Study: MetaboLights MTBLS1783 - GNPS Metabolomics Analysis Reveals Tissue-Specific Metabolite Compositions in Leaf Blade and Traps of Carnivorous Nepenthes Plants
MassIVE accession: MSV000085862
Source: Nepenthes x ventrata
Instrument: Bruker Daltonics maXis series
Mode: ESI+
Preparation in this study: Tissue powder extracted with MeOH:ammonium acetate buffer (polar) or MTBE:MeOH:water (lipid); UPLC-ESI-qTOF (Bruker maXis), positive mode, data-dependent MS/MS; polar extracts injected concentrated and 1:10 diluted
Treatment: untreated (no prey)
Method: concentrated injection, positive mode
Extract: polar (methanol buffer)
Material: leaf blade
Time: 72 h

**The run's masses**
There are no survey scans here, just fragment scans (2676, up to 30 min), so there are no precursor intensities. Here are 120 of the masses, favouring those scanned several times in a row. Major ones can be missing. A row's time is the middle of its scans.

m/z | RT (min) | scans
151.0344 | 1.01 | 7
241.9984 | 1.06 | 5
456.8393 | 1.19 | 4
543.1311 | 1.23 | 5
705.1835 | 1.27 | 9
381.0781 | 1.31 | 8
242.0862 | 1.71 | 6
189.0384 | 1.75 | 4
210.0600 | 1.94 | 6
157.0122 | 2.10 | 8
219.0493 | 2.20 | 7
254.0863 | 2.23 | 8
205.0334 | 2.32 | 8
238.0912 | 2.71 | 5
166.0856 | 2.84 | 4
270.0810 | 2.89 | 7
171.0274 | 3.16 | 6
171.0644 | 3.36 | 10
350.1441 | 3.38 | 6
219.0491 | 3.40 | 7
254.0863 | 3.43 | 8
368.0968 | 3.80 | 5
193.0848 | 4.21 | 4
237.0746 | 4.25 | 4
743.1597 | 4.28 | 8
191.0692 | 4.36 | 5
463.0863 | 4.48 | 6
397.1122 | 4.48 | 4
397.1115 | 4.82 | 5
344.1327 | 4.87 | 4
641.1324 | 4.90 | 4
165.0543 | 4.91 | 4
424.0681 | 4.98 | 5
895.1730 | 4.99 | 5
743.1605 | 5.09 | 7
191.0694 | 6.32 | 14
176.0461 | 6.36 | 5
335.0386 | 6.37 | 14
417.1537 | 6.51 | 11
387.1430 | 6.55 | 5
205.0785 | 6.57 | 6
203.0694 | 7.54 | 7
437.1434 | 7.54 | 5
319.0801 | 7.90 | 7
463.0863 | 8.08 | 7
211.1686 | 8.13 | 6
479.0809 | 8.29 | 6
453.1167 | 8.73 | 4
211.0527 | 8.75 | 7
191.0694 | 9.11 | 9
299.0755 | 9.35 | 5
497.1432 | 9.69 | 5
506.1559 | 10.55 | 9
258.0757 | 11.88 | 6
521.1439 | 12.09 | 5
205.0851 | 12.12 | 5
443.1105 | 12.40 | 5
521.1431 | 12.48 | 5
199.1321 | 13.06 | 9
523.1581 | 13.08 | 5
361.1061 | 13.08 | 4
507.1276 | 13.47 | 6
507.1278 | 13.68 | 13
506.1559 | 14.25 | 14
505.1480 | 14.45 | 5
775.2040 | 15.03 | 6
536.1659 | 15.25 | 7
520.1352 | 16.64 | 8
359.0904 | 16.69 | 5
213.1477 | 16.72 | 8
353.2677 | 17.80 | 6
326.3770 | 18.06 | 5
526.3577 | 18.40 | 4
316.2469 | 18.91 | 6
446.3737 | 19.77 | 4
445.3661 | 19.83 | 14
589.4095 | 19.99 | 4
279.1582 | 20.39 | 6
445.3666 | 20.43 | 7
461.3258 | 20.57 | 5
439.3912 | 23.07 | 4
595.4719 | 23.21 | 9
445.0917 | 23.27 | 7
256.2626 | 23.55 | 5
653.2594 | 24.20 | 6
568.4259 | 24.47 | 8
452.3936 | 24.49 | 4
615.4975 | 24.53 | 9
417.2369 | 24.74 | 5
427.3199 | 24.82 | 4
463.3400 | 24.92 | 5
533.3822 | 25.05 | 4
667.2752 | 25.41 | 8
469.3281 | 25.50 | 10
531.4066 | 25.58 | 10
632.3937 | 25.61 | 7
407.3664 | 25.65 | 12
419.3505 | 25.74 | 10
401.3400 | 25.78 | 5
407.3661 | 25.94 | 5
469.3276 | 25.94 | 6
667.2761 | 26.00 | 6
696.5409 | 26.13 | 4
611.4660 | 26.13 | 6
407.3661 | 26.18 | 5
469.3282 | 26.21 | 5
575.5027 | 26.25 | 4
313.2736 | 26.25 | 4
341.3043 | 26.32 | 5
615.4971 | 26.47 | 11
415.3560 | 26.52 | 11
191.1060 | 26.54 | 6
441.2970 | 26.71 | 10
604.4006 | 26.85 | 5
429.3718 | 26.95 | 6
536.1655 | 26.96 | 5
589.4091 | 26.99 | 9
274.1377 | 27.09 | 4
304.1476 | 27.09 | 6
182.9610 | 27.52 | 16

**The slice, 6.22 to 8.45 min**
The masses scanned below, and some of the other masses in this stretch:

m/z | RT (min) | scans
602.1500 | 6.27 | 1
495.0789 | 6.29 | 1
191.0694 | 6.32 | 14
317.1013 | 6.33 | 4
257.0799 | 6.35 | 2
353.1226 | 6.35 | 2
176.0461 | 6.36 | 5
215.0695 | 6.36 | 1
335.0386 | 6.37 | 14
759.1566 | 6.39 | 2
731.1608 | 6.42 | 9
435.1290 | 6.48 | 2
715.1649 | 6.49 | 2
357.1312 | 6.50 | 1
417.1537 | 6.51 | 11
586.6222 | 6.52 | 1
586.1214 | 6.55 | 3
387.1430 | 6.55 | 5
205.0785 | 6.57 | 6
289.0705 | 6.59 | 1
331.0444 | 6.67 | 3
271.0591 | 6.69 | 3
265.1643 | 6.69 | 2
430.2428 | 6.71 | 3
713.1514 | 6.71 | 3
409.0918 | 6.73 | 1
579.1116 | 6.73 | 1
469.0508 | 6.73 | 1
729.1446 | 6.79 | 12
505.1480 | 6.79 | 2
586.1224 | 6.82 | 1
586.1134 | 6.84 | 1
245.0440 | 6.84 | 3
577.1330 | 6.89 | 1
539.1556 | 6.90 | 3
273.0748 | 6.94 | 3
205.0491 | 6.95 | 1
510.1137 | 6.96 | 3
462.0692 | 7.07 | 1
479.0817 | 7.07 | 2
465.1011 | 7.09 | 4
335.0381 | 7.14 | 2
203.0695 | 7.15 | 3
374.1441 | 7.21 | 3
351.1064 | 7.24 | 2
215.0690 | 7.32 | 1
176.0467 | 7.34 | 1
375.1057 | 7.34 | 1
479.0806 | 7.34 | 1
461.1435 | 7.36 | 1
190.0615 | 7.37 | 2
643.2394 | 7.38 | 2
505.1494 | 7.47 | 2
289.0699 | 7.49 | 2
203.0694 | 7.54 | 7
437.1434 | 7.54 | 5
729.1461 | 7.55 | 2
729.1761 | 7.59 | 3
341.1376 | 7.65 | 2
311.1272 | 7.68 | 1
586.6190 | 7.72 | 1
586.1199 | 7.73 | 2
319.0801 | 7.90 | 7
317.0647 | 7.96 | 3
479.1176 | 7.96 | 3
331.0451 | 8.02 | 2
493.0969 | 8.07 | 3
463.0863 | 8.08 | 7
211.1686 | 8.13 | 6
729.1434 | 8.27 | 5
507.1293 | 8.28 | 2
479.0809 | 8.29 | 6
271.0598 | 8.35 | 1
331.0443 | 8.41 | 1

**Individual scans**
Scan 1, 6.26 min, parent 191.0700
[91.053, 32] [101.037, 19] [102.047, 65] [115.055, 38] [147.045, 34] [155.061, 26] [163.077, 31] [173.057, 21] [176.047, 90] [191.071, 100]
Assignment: Best ion formula, uncertain: C11H11O3+. A better scan would help confirm this. (p = 0.89).
Annotated peaks: 102.047 C8H6+• | 115.055 C9H7+ | 147.045 C9H7O2+ | 176.047 C10H8O3+• | 191.071 C11H11O3+ (precursor)

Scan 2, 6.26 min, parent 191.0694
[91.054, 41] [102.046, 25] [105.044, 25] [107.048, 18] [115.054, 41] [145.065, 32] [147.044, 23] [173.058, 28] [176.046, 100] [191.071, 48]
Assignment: Ion C11H11O3+, likely [M+H]+ of C11H10O3; structure open. (p = 0.95).
Annotated peaks: 91.054 C7H7+ | 102.046 C8H6+• | 107.048 C7H7O+ | 115.054 C9H7+ | 145.065 C10H9O+ | 147.044 C9H7O2+ | 173.058 C11H9O2+ | 176.046 C10H8O3+• | 191.071 C11H11O3+ (precursor)

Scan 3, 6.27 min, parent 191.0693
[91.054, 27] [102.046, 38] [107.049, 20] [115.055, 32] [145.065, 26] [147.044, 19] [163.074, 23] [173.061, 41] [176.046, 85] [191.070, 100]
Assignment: Ion C11H11O3+, likely [M+H]+ of C11H10O3; structure open. (p = 0.96).
Annotated peaks: 91.054 C7H7+ | 102.046 C8H6+• | 107.049 C7H7O+ | 115.055 C9H7+ | 145.065 C10H9O+ | 147.044 C9H7O2+ | 163.074 C10H11O2+ | 176.046 C10H8O3+• | 191.070 C11H11O3+ (precursor)

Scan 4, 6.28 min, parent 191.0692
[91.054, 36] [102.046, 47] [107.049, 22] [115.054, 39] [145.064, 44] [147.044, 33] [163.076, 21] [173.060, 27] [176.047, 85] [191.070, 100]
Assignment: Composition C11H11O3+; not identified further. (p = 1.00).
Annotated peaks: 91.054 C7H7+ | 102.046 C8H6+• | 107.049 C7H7O+ | 115.054 C9H7+ | 145.064 C10H9O+ | 147.044 C9H7O2+ | 173.060 C11H9O2+ | 176.047 C10H8O3+• | 191.070 C11H11O3+ (precursor)

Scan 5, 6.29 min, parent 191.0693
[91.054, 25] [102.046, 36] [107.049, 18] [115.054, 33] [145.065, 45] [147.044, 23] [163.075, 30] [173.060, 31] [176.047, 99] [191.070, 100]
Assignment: Composition C11H11O3+; not identified further. (p = 1.00).
Annotated peaks: 91.054 C7H7+ | 102.046 C8H6+• | 107.049 C7H7O+ | 115.054 C9H7+ | 145.065 C10H9O+ | 147.044 C9H7O2+ | 163.075 C10H11O2+ | 173.060 C11H9O2+ | 176.047 C10H8O3+• | 191.070 C11H11O3+ (precursor)

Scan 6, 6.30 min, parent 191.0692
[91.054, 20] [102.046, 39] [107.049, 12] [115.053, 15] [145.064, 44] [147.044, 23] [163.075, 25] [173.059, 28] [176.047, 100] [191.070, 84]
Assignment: Composition C11H11O3+; not identified further. (p = 1.00).
Annotated peaks: 91.054 C7H7+ | 102.046 C8H6+• | 107.049 C7H7O+ | 115.053 C9H7+ | 145.064 C10H9O+ | 147.044 C9H7O2+ | 163.075 C10H11O2+ | 173.059 C11H9O2+ | 176.047 C10H8O3+• | 191.070 C11H11O3+ (precursor)

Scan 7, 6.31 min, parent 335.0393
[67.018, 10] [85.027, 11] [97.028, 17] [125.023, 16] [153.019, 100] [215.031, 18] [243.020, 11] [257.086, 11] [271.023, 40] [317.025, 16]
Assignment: Best ion formula, uncertain: C15H11O9+. (p = 0.69).
Annotated peaks: 67.018 C4H3O+ | 97.028 C5H5O2+ | 125.023 C6H5O3+ | 153.019 C7H5O4+

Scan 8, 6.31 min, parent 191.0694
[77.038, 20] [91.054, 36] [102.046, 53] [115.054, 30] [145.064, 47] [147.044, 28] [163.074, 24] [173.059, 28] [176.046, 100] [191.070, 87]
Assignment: Composition C11H11O3+; not identified further. (p = 1.00).
Annotated peaks: 77.038 C6H5+ | 91.054 C7H7+ | 102.046 C8H6+• | 115.054 C9H7+ | 145.064 C10H9O+ | 147.044 C9H7O2+ | 163.074 C10H11O2+ | 173.059 C11H9O2+ | 176.046 C10H8O3+• | 191.070 C11H11O3+ (precursor)

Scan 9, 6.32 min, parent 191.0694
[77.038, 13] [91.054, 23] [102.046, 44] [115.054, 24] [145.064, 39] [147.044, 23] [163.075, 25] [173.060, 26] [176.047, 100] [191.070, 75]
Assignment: Composition C11H11O3+; not identified further. (p = 1.00).
Annotated peaks: 77.038 C6H5+ | 91.054 C7H7+ | 102.046 C8H6+• | 115.054 C9H7+ | 145.064 C10H9O+ | 147.044 C9H7O2+ | 163.075 C10H11O2+ | 173.060 C11H9O2+ | 176.047 C10H8O3+• | 191.070 C11H11O3+ (precursor)

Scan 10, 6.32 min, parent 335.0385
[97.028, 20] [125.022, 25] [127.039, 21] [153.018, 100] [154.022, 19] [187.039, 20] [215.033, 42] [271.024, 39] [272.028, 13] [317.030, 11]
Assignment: Ion C15H11O9+, likely [M+H]+ of C15H10O9; structure open. (p = 0.94).
Annotated peaks: 97.028 C5H5O2+ | 125.022 C6H5O3+ | 153.018 C7H5O4+ | 187.039 C11H7O3+ | 215.033 C12H7O4+ | 317.030 C15H9O8+

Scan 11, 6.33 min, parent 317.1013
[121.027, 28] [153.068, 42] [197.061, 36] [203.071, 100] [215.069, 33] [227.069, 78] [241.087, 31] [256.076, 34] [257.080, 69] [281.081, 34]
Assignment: Composition C17H17O6+; not identified further. (p = 0.95).
Annotated peaks: 203.071 C12H11O3+ | 215.069 C13H11O3+ | 227.069 C14H11O3+ | 241.087 C15H13O3+ | 257.080 C15H13O4+ | 281.081 C17H13O4+

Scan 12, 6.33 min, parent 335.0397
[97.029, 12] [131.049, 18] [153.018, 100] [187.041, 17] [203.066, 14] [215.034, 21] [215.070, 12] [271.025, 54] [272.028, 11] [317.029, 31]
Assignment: Ion C15H11O9+, likely [M+H]+ of C15H10O9; structure open. (p = 0.95).
Annotated peaks: 131.049 C9H7O+ | 153.018 C7H5O4+ | 215.034 C12H7O4+ | 317.029 C15H9O8+

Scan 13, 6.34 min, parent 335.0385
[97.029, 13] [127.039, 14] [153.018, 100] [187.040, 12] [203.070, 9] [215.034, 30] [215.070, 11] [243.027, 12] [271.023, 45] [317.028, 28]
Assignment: Composition C15H11O9+; not identified further. (p = 1.00).
Annotated peaks: 97.029 C5H5O2+ | 153.018 C7H5O4+ | 187.040 C11H7O3+ | 203.070 C12H11O3+ | 215.034 C12H7O4+ | 317.028 C15H9O8+

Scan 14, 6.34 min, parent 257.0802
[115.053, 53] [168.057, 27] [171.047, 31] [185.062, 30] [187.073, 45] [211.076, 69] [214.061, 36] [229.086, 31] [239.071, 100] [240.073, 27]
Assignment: Composition C15H13O4+; not identified further. (p = 1.00).
Annotated peaks: 115.053 C9H7+ | 168.057 C12H8O+• | 211.076 C14H11O2+ | 229.086 C14H13O3+ | 239.071 C15H11O3+

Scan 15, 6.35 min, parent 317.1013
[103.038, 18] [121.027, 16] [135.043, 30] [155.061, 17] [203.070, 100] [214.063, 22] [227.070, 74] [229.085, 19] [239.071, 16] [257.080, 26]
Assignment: Ion C17H17O6+, likely [M+H]+ of C17H16O6; structure open. (p = 0.90).
Annotated peaks: 103.038 C4H7O3+ | 121.027 C7H5O2+ | 135.043 C8H7O2+ | 203.070 C12H11O3+ | 214.063 C13H10O3+• | 227.070 C14H11O3+ | 229.085 C14H13O3+ | 257.080 C15H13O4+

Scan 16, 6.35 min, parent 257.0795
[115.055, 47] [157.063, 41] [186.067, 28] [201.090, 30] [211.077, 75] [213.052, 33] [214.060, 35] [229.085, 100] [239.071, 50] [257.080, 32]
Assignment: Composition C15H13O4+; not identified further.

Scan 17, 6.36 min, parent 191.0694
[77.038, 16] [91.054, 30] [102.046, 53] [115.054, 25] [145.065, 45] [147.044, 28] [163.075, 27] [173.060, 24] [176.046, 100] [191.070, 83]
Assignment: Composition C11H11O3+; not identified further. (p = 1.00).
Annotated peaks: 77.038 C6H5+ | 91.054 C7H7+ | 102.046 C8H6+• | 115.054 C9H7+ | 145.065 C10H9O+ | 147.044 C9H7O2+ | 163.075 C10H11O2+ | 173.060 C11H9O2+ | 176.046 C10H8O3+• | 191.070 C11H11O3+ (precursor)

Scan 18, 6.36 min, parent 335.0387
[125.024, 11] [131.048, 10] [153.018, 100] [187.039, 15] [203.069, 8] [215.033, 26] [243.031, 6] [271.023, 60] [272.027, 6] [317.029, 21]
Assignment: Ion C15H11O9+, likely [M+H]+ of C15H10O9; structure open. (p = 0.98).
Annotated peaks: 125.024 C6H5O3+ | 153.018 C7H5O4+ | 187.039 C11H7O3+ | 215.033 C12H7O4+ | 317.029 C15H9O8+

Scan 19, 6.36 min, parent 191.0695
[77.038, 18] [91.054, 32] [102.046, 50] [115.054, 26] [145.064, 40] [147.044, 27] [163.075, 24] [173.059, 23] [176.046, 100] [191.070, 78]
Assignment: Composition C11H11O3+; not identified further. (p = 1.00).
Annotated peaks: 77.038 C6H5+ | 91.054 C7H7+ | 102.046 C8H6+• | 115.054 C9H7+ | 145.064 C10H9O+ | 147.044 C9H7O2+ | 163.075 C10H11O2+ | 173.059 C11H9O2+ | 176.046 C10H8O3+• | 191.070 C11H11O3+ (precursor)

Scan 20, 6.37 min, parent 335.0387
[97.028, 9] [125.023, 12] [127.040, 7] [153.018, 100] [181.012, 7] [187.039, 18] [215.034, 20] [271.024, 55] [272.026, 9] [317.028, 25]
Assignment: Ion C15H11O9+, likely [M+H]+ of C15H10O9; structure open. (p = 0.98).
Annotated peaks: 97.028 C5H5O2+ | 125.023 C6H5O3+ | 153.018 C7H5O4+ | 181.012 C8H5O5+ | 187.039 C11H7O3+ | 215.034 C12H7O4+ | 317.028 C15H9O8+

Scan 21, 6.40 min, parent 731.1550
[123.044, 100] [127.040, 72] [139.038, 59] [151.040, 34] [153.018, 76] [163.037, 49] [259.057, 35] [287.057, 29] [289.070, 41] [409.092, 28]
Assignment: Best ion formula, uncertain: C35H32NaO16+. (p = 0.84).
Annotated peaks: 123.044 C7H7O2+ | 139.038 C7H7O3+ | 153.018 C7H5O4+ | 163.037 C7H8NaO3+ | 259.057 C12H12NaO5+ | 289.070 C15H13O6+ | 409.092 C22H17O8+

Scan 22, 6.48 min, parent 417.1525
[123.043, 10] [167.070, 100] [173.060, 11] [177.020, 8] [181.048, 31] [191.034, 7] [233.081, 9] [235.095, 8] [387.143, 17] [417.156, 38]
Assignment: Composition C22H25O8+; not identified further. (p = 0.99).
Annotated peaks: 123.043 C7H7O2+ | 167.070 C9H11O3+ | 173.060 C11H9O2+ | 181.048 C9H9O4+ | 191.034 C10H7O4+ | 233.081 C13H13O4+ | 387.143 C21H23O7+ | 417.156 C22H25O8+ (precursor)
Chance of each structure for C22H26O9 [M+H-H2O]+: Ciwujiatone, COc1cc(C(=O)C2COC(c3cc(OC)c(O)c(OC)c3)C2CO)cc(OC)c1O 0.33 | none of these 0.67

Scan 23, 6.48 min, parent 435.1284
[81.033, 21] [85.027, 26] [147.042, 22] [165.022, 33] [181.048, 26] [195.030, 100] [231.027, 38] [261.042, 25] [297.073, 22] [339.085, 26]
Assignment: Composition C21H23O10+; not identified further.

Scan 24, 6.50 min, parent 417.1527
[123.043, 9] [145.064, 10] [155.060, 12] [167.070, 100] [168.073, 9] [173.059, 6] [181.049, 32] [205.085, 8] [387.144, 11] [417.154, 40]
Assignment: Best ion formula, uncertain: C22H25O8+. The call may need more than this one scan. (p = 0.57).
Annotated peaks: 123.043 C7H7O2+ | 167.070 C9H11O3+ | 173.059 C11H9O2+ | 181.049 C9H9O4+ | 205.085 C12H13O3+ | 387.144 C21H23O7+ | 417.154 C22H25O8+ (precursor)

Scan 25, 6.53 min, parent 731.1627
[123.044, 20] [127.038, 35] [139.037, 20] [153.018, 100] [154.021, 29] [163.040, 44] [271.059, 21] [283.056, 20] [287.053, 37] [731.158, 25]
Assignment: Small ions: 123.044 C7H7O2+.

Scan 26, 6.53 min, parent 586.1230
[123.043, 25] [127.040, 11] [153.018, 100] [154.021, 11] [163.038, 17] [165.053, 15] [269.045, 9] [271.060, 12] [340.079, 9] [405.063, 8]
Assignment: Best ion formula, uncertain: C24H28NO14S+. A better scan would help confirm this. (p = 0.66).
Annotated peaks: 127.040 C6H7O3+ | 153.018 C7H5O4+ | 269.045 C15H9O5+ | 271.060 C15H11O5+ | 340.079 C22H14NOS+ | 405.063 C19H17O8S+

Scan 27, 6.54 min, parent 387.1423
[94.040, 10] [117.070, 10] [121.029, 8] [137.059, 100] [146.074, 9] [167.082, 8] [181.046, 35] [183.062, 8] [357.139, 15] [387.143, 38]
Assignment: Composition C21H23O7+; not identified further. A better scan would help confirm this. (p = 0.92).
Annotated peaks: 117.070 C9H9+ | 137.059 C8H9O2+ | 387.143 C21H23O7+ (precursor)

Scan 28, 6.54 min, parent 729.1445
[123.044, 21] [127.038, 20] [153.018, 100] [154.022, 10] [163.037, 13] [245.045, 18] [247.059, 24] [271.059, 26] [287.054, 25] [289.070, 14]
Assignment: Ion C37H29O16+, likely [M+H]+ of C37H28O16; structure open. (p = 0.79).
Annotated peaks: 123.044 C7H7O2+ | 127.038 C6H7O3+ | 153.018 C7H5O4+ | 245.045 C13H9O5+ | 247.059 C13H11O5+ | 271.059 C15H11O5+ | 287.054 C15H11O6+ | 289.070 C15H13O6+

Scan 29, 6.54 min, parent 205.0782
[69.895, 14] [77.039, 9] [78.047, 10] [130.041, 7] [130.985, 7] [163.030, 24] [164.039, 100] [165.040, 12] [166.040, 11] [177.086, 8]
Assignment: Ion C11H13N2S+, likely [M+H]+ of C11H12N2S; structure open. A better scan would help confirm this. (p = 0.72).
Annotated peaks: 77.039 C6H5+ | 78.047 C6H6+• | 164.039 C8H8N2S+•
Chance of each structure for C11H12N2S [M+H]+: 1-methyl-2-prop-2-enylsulfanylbenzimidazole, C=CCSc1nc2ccccc2n1C 0.19 | none of these 0.81

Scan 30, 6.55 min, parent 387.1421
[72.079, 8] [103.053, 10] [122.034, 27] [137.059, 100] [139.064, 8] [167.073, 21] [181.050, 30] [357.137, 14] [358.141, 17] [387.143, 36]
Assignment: Ion C21H23O7+, likely [M+H]+ of C21H22O7; structure open. (p = 0.79).
Annotated peaks: 137.059 C8H9O2+ | 181.050 C9H9O4+ | 358.141 C20H22O6+• | 387.143 C21H23O7+ (precursor)

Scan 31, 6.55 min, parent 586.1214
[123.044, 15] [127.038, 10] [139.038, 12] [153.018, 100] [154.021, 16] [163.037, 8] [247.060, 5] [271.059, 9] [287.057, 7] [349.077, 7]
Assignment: Best ion formula, uncertain: C24H28NO14S+. A better scan would help confirm this. (p = 0.71).
Annotated peaks: 123.044 C7H7O2+ | 127.038 C6H7O3+ | 139.038 C7H7O3+ | 153.018 C7H5O4+ | 247.060 C13H11O5+ | 271.059 C15H11O5+ | 287.057 C12H15O6S+ | 349.077 C13H17O11+

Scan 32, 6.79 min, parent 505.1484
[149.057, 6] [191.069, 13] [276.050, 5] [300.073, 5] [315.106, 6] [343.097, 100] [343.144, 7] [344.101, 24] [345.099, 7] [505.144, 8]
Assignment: Formula candidates: C25H27N2NaO6P+ 0.10. Losses from the precursor: C6H10O5 to 343.097.

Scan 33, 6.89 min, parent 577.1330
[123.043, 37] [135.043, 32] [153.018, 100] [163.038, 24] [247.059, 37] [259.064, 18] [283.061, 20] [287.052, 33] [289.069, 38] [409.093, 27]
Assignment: Composition C30H25O12+; not identified further. (p = 0.94). Likely class: Flavonoids.
Annotated peaks: 123.043 C7H7O2+ | 135.043 C8H7O2+ | 153.018 C7H5O4+ | 163.038 C9H7O3+ | 247.059 C13H11O5+ | 283.061 C16H11O5+ | 409.093 C22H17O8+

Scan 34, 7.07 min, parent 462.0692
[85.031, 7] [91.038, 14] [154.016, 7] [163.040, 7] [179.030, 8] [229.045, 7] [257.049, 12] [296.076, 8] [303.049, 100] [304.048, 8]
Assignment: Formula candidates: C21H15F3N3O4S+ 0.39. Small ions: 91.038 C3H7O3+.

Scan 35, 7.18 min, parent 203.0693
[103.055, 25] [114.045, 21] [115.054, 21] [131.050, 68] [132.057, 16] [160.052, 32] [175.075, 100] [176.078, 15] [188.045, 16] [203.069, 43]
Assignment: Composition C12H11O3+; not identified further. (p = 1.00).
Annotated peaks: 103.055 C8H7+ | 114.045 C9H6+• | 115.054 C9H7+ | 131.050 C9H7O+ | 132.057 C9H8O+• | 160.052 C10H8O2+• | 175.075 C11H11O2+ | 203.069 C12H11O3+ (precursor)

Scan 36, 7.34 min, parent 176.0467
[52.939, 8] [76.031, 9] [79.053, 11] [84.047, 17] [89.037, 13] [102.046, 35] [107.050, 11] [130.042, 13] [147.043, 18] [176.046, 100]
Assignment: Losses from the precursor: CH2O2 to 130.042, C2H2O3 to 102.046. Small ions: 79.053 C6H7+.

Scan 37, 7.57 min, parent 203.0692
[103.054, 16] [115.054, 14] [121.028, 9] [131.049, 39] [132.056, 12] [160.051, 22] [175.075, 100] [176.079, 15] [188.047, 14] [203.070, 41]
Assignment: Composition C12H11O3+; not identified further. (p = 1.00).
Annotated peaks: 103.054 C8H7+ | 115.054 C9H7+ | 121.028 C7H5O2+ | 131.049 C9H7O+ | 132.056 C9H8O+• | 160.051 C10H8O2+• | 175.075 C11H11O2+ | 188.047 C11H8O3+• | 203.070 C12H11O3+ (precursor)

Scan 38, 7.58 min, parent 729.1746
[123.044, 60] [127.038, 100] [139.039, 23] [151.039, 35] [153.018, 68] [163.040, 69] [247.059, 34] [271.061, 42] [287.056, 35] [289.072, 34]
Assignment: Ion C38H33O15+, likely [M+H]+ of C38H32O15; structure open. (p = 0.95). Likely class: Flavonoids.
Annotated peaks: 123.044 C7H7O2+ | 127.038 C6H7O3+ | 139.039 C7H7O3+ | 151.039 C8H7O3+ | 153.018 C7H5O4+ | 163.040 C9H7O3+ | 247.059 C13H11O5+ | 271.061 C15H11O5+ | 289.072 C15H13O6+

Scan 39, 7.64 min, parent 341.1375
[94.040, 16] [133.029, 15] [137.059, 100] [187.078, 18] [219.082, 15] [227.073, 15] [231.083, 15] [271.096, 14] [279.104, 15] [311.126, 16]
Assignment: Composition C20H21O5+; not identified further. (p = 0.94).
Annotated peaks: 94.040 C6H6O+• | 133.029 C8H5O2+ | 137.059 C8H9O2+ | 271.096 C16H15O4+ | 311.126 C19H19O4+
Chance of each structure for C20H22O6 [M+H-H2O]+: Deoxypumilin, C=C1C(=O)OC2C3C(C)=CC(=O)C3=C(C)C(OC(=O)C(C)=CC)C(O)C12 0.14 | none of these 0.86

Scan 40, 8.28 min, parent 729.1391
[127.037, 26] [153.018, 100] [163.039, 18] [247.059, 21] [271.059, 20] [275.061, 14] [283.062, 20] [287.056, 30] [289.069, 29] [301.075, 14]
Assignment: Best ion formula, uncertain: C37H29O16+. A better scan would help confirm this. (p = 0.69).
Annotated peaks: 153.018 C7H5O4+ | 163.039 C9H7O3+ | 247.059 C13H11O5+ | 271.059 C15H11O5+ | 287.056 C15H11O6+ | 289.069 C15H13O6+

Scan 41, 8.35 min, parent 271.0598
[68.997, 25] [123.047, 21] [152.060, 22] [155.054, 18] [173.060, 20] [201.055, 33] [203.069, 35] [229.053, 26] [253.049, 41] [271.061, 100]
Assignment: Composition C15H11O5+; not identified further.

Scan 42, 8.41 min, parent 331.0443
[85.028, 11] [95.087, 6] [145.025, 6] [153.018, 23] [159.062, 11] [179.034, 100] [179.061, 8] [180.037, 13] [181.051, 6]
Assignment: Ion C16H11O8+, likely [M+H]+ of C16H10O8; structure open. (p = 0.93).
Annotated peaks: 85.028 C4H5O2+ | 153.018 C7H5O4+ | 179.034 C9H7O4+

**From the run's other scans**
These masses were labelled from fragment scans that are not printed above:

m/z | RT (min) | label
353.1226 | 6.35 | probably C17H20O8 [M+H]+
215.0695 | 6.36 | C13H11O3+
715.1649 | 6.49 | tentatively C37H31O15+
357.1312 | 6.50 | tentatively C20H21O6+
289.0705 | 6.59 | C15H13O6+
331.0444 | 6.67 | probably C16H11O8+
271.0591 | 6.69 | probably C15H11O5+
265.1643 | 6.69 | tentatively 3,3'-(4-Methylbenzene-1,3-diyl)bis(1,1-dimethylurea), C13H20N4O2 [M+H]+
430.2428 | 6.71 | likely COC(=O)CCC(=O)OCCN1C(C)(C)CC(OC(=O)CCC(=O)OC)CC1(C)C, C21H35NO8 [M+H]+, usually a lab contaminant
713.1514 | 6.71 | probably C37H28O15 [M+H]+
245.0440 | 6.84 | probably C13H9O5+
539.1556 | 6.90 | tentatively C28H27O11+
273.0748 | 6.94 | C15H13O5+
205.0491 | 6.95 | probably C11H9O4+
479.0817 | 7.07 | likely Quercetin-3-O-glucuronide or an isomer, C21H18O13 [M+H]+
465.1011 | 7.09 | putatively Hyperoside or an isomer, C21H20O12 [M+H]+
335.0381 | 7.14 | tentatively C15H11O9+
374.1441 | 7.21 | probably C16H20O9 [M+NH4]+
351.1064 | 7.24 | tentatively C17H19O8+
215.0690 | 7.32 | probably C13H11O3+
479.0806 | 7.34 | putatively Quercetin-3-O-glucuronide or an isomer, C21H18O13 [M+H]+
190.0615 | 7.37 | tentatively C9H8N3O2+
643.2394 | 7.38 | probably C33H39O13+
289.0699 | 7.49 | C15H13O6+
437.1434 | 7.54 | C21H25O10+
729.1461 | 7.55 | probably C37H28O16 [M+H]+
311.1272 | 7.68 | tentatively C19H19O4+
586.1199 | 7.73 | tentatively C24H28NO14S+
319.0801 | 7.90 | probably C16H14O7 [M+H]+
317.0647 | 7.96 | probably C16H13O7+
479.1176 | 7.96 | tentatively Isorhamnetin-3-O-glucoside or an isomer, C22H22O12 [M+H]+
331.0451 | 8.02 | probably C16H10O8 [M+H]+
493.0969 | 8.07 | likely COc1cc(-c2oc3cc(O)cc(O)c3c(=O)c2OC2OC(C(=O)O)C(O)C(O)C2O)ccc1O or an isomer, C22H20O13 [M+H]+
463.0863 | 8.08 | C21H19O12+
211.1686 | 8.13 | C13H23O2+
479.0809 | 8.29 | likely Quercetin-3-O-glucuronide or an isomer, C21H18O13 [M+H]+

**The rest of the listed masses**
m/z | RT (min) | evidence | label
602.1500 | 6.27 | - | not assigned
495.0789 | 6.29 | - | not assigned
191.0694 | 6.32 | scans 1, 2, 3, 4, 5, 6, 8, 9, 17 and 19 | probably C11H10O3 [M+H]+
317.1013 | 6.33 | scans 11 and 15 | probably C17H16O6 [M+H]+
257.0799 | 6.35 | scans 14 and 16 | C15H13O4+
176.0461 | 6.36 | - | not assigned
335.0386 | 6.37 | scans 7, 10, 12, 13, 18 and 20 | probably C15H10O9 [M+H]+
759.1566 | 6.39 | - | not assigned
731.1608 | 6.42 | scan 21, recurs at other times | tentatively C35H32NaO16+ (perhaps background, or a peak's tail)
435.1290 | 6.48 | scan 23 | probably C21H23O10+
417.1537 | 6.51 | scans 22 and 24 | C22H25O8+
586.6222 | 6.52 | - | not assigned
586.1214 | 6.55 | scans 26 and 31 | tentatively C24H28NO14S+
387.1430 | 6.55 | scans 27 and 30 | probably C21H22O7 [M+H]+
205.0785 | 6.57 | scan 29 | probably C11H12N2S [M+H]+
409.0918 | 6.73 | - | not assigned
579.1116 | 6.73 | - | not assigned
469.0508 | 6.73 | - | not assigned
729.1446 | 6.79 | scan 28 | probably C37H28O16 [M+H]+
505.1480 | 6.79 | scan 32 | not assigned
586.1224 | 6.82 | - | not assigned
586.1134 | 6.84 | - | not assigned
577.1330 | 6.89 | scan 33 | C30H25O12+
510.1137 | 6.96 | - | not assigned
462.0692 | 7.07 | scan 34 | not assigned
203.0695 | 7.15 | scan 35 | C12H11O3+
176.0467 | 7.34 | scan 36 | not assigned
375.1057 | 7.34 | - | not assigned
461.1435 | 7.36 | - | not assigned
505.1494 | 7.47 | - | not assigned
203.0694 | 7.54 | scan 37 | C12H11O3+
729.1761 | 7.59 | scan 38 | probably C38H32O15 [M+H]+
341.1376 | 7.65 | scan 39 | C20H21O5+
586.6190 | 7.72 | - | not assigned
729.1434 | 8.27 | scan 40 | tentatively C37H29O16+
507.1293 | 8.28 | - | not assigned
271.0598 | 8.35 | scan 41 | probably C15H11O5+
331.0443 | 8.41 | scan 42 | probably C16H10O8 [M+H]+